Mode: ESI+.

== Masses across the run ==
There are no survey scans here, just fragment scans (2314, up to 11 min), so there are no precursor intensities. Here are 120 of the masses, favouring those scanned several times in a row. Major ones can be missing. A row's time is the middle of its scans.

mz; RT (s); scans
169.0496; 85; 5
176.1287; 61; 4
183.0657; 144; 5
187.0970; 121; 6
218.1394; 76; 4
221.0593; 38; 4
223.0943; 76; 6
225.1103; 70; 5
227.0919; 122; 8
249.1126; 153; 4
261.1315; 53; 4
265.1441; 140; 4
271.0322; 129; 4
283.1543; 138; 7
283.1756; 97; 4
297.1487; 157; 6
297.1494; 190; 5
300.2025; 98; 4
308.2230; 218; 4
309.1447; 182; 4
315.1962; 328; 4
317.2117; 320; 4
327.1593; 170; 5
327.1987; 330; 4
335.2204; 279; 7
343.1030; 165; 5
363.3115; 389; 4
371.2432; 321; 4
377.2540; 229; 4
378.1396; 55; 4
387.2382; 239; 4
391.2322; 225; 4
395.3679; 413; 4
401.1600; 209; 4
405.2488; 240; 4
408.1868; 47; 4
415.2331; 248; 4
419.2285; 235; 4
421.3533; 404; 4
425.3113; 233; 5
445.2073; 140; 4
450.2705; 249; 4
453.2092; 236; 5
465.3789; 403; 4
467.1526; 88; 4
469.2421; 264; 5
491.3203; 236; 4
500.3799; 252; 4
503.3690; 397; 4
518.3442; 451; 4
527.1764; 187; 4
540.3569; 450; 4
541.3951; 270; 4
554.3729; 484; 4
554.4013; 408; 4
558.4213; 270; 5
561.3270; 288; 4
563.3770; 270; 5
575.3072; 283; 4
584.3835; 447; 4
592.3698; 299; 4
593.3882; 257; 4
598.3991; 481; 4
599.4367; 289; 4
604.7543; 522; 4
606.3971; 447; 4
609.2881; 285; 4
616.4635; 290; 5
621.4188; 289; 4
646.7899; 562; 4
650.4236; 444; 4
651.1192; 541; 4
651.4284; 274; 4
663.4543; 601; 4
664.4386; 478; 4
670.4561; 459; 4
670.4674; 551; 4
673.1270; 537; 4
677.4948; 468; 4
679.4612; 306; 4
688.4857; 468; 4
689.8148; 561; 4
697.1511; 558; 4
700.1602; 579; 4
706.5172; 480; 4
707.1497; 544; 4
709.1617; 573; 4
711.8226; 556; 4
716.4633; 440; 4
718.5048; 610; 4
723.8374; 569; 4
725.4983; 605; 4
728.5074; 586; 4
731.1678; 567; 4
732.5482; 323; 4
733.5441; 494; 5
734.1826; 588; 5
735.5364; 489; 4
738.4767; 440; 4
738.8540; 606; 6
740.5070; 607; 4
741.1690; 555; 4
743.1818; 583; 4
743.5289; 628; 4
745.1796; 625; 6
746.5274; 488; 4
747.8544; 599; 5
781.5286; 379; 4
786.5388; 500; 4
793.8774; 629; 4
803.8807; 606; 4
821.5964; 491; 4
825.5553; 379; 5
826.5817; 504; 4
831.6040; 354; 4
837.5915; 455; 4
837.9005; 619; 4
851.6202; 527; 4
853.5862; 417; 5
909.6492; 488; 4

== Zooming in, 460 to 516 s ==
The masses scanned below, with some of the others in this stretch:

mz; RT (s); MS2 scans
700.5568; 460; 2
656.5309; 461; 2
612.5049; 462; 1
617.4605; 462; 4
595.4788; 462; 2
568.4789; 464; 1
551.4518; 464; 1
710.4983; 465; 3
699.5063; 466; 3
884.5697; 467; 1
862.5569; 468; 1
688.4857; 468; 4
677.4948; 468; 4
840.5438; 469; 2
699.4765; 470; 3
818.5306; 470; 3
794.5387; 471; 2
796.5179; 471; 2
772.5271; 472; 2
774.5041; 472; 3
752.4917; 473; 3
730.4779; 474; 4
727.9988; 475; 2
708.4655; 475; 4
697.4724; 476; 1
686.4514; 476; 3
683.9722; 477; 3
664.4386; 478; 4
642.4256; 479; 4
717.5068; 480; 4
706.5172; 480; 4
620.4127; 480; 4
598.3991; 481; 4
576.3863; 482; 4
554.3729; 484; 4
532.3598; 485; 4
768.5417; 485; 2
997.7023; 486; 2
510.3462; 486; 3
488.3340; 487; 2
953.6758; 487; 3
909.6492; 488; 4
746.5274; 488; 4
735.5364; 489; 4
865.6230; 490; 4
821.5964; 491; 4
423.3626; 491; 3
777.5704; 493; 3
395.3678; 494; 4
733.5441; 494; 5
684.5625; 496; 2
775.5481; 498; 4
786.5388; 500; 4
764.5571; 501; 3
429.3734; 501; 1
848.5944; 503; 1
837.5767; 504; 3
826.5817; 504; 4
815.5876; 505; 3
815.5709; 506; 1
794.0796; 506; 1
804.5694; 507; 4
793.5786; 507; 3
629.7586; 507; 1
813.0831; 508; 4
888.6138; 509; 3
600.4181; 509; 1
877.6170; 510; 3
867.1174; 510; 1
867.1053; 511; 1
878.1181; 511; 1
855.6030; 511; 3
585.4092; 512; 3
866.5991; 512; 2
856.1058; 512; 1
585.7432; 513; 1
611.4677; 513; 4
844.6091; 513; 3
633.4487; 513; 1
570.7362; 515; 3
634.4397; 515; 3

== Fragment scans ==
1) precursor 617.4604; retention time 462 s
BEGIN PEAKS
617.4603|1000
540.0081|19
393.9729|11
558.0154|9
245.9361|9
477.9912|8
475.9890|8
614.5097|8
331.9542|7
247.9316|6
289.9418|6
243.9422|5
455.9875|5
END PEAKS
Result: Composition C32H66NaO9+; not identified further. Another ion of the same compound would help confirm this.

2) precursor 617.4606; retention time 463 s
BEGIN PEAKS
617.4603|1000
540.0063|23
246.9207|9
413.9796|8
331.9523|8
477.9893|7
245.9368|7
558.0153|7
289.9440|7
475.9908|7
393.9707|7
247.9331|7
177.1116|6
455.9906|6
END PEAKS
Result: Composition C32H66NaO9+; not identified further. Another ion of the same compound would help confirm this.

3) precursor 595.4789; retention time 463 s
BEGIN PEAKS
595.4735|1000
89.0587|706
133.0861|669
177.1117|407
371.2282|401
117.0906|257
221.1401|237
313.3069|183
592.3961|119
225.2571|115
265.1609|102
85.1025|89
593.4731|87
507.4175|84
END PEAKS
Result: By mass alone: 133.0861 C6H13O3+.

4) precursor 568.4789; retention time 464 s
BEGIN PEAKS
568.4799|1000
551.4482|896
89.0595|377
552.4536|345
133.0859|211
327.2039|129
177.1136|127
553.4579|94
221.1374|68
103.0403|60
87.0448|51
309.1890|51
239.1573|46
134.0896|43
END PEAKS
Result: Best ion formula, uncertain: C30H66NO8+. Another ion of the same compound would help confirm this.

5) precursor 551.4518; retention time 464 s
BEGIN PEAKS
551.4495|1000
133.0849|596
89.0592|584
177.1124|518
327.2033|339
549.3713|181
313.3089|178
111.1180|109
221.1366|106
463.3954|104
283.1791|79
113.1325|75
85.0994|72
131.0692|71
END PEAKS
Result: Composition C30H63O8+; not identified further. This scan alone may not settle the call.

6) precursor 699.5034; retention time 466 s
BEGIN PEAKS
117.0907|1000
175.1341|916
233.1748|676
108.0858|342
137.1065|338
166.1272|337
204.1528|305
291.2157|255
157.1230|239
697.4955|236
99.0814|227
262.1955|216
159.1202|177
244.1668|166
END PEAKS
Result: By mass alone: 157.1230 C9H17O2+.

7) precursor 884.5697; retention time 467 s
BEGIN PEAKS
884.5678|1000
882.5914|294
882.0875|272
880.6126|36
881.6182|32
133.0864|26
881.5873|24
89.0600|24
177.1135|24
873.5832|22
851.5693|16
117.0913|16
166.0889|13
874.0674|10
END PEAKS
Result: By mass alone: 133.0864 C6H13O3+, 117.0913 C6H13O2+, 89.0600 C4H9O2+.

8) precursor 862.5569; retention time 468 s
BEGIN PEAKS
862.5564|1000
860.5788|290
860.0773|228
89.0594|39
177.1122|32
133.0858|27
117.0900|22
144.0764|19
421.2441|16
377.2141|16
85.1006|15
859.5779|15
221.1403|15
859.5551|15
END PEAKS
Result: By mass alone: 144.0764 C5H10N3O2+, 89.0594 C4H9O2+, 85.1006 C6H13+.

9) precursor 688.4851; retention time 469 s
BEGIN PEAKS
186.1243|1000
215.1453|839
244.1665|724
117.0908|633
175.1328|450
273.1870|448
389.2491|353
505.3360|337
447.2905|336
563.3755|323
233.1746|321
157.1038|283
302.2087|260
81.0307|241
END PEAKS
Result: No annotation.

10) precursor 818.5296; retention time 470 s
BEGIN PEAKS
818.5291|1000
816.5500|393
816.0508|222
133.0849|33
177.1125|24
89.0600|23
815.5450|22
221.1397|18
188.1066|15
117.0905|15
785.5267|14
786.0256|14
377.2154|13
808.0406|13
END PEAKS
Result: Best ion formula, uncertain: C46H77NO9P+. This scan alone may not settle the call.

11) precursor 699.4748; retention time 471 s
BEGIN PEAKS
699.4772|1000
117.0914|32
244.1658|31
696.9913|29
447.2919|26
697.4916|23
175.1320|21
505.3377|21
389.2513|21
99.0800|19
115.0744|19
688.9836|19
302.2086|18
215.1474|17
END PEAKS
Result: By mass alone: 117.0914 C6H13O2+.

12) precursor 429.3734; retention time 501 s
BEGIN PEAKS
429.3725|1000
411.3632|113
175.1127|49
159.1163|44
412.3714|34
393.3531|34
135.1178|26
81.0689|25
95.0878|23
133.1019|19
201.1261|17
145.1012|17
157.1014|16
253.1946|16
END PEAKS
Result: C29H49O2+; most likely C29H48O2 as [M+H]+. No structure assigned. Confidence 0.84. Class: Steroids and steroid derivatives.
Structure candidates for C29H48O2 [M+H]+, most likely first: CCC(CCC(C)C1CCC2C3C(=O)C=C4CC(O)CCC4(C)C3CCC12C)C(C)C (0.23); 6alpha-hydroxystigmast-4-en-3-one, CCC(CCC(C)C1CCC2C3CC(O)C4=CC(=O)CCC4(C)C3CCC12C)C(C)C (0.10); CCC(CCC(C)C1CCC2C3C(C=O)=C4CC(O)CCC4(C)C3CCC12C)C(C)C (0.05); something else (0.62)
Peaks: m/z 429.3725 C29H49O2+ precursor; m/z 412.3714 C29H48O+•; m/z 411.3632 C29H47O+ (loss of H2O); m/z 393.3531 C29H45+ (loss of 2 H2O); m/z 175.1127 C12H15O+; m/z 159.1163 C12H15+; m/z 157.1014 C12H13+; m/z 145.1012 C11H13+; m/z 135.1178 C10H15+; m/z 133.1019 C10H13+

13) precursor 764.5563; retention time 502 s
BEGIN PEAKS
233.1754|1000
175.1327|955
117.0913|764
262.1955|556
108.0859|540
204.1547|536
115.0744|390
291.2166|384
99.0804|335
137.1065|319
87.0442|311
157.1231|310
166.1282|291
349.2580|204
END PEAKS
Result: Tentatively the lipid PC O-36:6 (C44H78NO7P, [M+H]+). This scan alone may not settle the call. Confidence 0.63.
Peaks: m/z 233.1754 C12H25O4+; m/z 175.1327 C9H19O3+; m/z 157.1231 C9H17O2+; m/z 117.0913 C6H13O2+; m/z 99.0804 C6H11O+; m/z 87.0442 C4H7O2+

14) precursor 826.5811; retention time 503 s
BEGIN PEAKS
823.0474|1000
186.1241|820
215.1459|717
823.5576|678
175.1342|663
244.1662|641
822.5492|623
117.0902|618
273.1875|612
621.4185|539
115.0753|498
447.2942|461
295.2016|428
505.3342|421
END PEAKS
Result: By mass alone: 115.0753 C6H11O2+.

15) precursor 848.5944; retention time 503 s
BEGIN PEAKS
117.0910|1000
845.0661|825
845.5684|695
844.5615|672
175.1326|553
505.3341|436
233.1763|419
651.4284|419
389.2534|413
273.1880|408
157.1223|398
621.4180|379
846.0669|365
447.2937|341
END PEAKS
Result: By mass alone: 117.0910 C6H13O2+.

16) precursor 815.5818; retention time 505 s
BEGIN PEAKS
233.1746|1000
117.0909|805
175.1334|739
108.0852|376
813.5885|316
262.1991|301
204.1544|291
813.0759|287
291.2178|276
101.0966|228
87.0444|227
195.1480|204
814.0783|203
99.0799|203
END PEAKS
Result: By mass alone: 101.0966 C6H13O+, 87.0444 C4H7O2+.

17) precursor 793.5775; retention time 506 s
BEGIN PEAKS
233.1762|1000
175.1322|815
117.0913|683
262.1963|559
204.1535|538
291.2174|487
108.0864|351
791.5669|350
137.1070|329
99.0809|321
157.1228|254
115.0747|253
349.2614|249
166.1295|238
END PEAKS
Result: By mass alone: 157.1228 C9H17O2+, 137.1070 C8H13N2+, 117.0913 C6H13O2+, 99.0809 C6H11O+.

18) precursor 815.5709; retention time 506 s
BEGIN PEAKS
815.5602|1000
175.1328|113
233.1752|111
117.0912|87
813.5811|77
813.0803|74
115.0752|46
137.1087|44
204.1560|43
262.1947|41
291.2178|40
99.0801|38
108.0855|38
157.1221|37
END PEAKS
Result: By mass alone: 117.0912 C6H13O2+.

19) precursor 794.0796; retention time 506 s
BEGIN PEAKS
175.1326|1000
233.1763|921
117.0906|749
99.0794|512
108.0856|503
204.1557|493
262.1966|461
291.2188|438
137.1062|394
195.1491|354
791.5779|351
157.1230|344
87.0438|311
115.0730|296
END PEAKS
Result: By mass alone: 157.1230 C9H17O2+, 87.0438 C4H7O2+.

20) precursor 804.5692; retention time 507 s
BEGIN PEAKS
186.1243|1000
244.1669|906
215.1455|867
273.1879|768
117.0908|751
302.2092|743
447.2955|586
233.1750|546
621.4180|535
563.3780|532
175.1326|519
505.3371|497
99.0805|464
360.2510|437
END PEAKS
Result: By mass alone: 99.0805 C6H11O+.

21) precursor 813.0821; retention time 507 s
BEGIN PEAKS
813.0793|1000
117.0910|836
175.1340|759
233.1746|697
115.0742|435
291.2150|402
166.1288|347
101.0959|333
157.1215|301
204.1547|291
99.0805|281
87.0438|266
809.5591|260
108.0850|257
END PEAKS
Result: By mass alone: 117.0910 C6H13O2+, 99.0805 C6H11O+, 87.0438 C4H7O2+.

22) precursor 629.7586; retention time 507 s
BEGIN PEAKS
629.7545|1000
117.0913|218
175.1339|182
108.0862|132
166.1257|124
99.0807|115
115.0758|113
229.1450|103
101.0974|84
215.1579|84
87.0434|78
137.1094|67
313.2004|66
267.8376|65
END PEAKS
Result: By mass alone: 117.0913 C6H13O2+, 115.0758 C6H11O2+, 99.0807 C6H11O+.

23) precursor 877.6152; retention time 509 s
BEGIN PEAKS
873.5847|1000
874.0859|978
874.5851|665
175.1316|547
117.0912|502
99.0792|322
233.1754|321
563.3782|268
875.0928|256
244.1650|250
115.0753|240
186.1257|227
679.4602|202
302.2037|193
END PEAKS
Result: By mass alone: 117.0912 C6H13O2+, 115.0753 C6H11O2+.

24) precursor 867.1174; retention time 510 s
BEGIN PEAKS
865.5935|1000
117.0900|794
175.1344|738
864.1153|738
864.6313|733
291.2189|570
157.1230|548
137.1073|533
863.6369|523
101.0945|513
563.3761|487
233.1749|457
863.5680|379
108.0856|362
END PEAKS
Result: By mass alone: 157.1230 C9H17O2+, 137.1073 C8H13N2+.

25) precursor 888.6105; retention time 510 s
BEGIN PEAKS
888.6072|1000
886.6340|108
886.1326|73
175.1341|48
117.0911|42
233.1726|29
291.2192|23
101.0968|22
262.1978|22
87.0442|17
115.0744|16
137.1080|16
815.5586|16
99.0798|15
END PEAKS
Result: By mass alone: 137.1080 C8H13N2+, 117.0911 C6H13O2+, 101.0968 C6H13O+, 87.0442 C4H7O2+.

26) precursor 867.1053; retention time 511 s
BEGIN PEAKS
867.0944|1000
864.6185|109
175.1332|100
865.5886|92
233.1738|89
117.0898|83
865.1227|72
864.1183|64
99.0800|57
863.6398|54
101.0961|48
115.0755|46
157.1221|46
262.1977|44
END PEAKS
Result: By mass alone: 115.0755 C6H11O2+, 101.0961 C6H13O+.

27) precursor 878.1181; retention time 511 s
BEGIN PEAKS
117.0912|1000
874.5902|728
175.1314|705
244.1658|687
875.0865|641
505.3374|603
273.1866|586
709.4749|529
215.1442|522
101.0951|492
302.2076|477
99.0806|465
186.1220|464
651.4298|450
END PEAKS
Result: By mass alone: 117.0912 C6H13O2+, 99.0806 C6H11O+.

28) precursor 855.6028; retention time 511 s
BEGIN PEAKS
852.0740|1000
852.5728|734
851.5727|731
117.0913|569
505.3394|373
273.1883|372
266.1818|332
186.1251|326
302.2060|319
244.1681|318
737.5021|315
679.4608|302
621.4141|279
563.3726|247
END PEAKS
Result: By mass alone: 117.0913 C6H13O2+.

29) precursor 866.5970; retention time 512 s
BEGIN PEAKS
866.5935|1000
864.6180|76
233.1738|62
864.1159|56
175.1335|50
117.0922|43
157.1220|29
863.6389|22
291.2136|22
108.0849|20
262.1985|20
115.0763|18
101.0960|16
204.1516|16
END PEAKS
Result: By mass alone: 101.0960 C6H13O+.

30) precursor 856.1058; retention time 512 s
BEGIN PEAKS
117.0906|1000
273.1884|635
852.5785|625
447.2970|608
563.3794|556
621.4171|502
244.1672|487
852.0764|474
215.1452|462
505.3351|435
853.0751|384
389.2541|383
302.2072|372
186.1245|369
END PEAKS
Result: No confident match or formula.

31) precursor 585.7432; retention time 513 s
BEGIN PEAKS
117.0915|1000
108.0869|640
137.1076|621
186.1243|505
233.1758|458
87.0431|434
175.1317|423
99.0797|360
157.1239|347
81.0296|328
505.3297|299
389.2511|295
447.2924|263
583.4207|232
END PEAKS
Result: By mass alone: 137.1076 C8H13N2+, 117.0915 C6H13O2+.

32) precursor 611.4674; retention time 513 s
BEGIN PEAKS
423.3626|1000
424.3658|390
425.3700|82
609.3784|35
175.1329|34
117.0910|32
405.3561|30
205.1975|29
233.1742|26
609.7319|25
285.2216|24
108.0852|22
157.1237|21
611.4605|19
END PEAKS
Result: C39H63O5+; most likely C39H62O5 as [M+H]+. No structure assigned. Confidence 0.81. Class: Prenol lipids. This scan alone may not settle the call.
Peaks: m/z 611.4605 C39H63O5+ precursor; m/z 423.3626 C30H47O+ (loss of C9H16O4)

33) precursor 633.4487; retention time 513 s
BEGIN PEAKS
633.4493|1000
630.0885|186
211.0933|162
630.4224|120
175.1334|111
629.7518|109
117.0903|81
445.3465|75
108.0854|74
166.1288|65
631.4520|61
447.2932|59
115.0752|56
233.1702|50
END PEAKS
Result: Comes out with scan 32, and together they fit one molecule, C39H62O5, as [M+H]+ there and [M+Na]+ here. That would make the ion C39H62NaO5+.

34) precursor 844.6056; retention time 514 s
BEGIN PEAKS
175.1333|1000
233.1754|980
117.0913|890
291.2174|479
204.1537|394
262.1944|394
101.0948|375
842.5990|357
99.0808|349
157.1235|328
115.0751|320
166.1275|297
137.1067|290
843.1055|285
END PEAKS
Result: By mass alone: 137.1067 C8H13N2+, 117.0913 C6H13O2+, 99.0808 C6H11O+.

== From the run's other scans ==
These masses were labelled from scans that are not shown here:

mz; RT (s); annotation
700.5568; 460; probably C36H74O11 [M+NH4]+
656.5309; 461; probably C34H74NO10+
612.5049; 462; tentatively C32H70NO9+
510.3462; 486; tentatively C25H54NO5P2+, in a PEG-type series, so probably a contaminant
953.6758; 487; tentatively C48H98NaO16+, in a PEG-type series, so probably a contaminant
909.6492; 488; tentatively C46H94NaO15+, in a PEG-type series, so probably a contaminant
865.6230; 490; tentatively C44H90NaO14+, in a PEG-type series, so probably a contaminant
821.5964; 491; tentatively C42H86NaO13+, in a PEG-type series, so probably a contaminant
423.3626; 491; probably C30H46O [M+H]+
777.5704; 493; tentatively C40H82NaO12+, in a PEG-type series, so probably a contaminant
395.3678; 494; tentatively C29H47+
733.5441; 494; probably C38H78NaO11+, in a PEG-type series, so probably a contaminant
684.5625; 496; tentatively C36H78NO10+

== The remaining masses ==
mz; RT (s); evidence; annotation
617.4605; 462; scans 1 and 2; probably C32H66NaO9+
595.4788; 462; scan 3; unknown
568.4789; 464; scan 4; tentatively C30H66NO8+
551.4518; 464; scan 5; probably C30H63O8+
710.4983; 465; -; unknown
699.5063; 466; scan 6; unknown
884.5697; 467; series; probably a PEG-type polymer or detergent, in a series 44.026 Da apart in neutral mass
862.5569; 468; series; probably a PEG-type polymer or detergent, in a series 44.026 Da apart in neutral mass
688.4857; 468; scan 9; unknown
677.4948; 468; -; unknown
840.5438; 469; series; probably a PEG-type polymer or detergent, in a series 44.026 Da apart in neutral mass
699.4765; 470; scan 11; unknown
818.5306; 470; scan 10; tentatively C46H77NO9P+, in a PEG-type series, so probably a contaminant
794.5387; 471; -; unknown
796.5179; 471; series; probably a PEG-type polymer or detergent, in a series 44.026 Da apart in neutral mass
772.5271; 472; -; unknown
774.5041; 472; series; probably a PEG-type polymer or detergent, in a series 44.026 Da apart in neutral mass
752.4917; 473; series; probably a PEG-type polymer or detergent, in a series 44.026 Da apart in neutral mass
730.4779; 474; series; probably a PEG-type polymer or detergent, in a series 44.026 Da apart in neutral mass
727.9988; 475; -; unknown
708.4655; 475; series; probably a PEG-type polymer or detergent, in a series 44.026 Da apart in neutral mass
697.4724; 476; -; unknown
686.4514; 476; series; probably a PEG-type polymer or detergent, in a series 44.026 Da apart in neutral mass
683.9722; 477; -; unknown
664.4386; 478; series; probably a PEG-type polymer or detergent, in a series 44.026 Da apart in neutral mass
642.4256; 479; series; probably a PEG-type polymer or detergent, in a series 44.026 Da apart in neutral mass
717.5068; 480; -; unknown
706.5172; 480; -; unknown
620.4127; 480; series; probably a PEG-type polymer or detergent, in a series 44.026 Da apart in neutral mass
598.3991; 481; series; probably a PEG-type polymer or detergent, in a series 44.026 Da apart in neutral mass
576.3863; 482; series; probably a PEG-type polymer or detergent, in a series 44.026 Da apart in neutral mass
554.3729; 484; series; probably a PEG-type polymer or detergent, in a series 44.026 Da apart in neutral mass
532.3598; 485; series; probably a PEG-type polymer or detergent, in a series 44.026 Da apart in neutral mass
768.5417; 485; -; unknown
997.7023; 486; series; probably a PEG-type polymer or detergent, in a series 44.026 Da apart in neutral mass
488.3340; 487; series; probably a PEG-type polymer or detergent, in a series 44.026 Da apart in neutral mass
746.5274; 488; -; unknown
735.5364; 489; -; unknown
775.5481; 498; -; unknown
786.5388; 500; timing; probably [M+Na]+ of the molecule that gives 764.5571 (tentatively PC O-36:6)
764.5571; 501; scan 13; tentatively PC O-36:6, C44H78NO7P [M+H]+
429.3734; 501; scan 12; probably C29H48O2 [M+H]+
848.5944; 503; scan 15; unknown
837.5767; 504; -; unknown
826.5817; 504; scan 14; unknown
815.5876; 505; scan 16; unknown
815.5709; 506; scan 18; unknown
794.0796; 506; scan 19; unknown
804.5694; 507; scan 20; unknown
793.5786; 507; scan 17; unknown
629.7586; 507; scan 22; unknown
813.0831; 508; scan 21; unknown
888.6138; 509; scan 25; unknown
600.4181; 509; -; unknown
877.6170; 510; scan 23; unknown
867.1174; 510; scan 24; unknown
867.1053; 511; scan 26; unknown
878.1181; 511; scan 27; unknown
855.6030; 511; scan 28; unknown
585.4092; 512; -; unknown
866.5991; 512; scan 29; unknown
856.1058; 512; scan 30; unknown
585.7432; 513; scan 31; unknown
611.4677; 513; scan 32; probably C39H62O5 [M+H]+
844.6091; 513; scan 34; unknown
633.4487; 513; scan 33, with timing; probably [M+Na]+ of the molecule that gives 611.4677 (C39H62O5)
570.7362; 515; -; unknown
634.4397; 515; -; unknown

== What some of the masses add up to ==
- At 501 s, 2 masses probably come from one molecule, tentatively PC O-36:6 (C44H78NO7P): 764.5571 [M+H]+ and 786.5388 [M+Na]+.
- At 513 s, 2 masses probably come from one molecule, C39H62O5: 611.4677 [M+H]+ and 633.4487 [M+Na]+.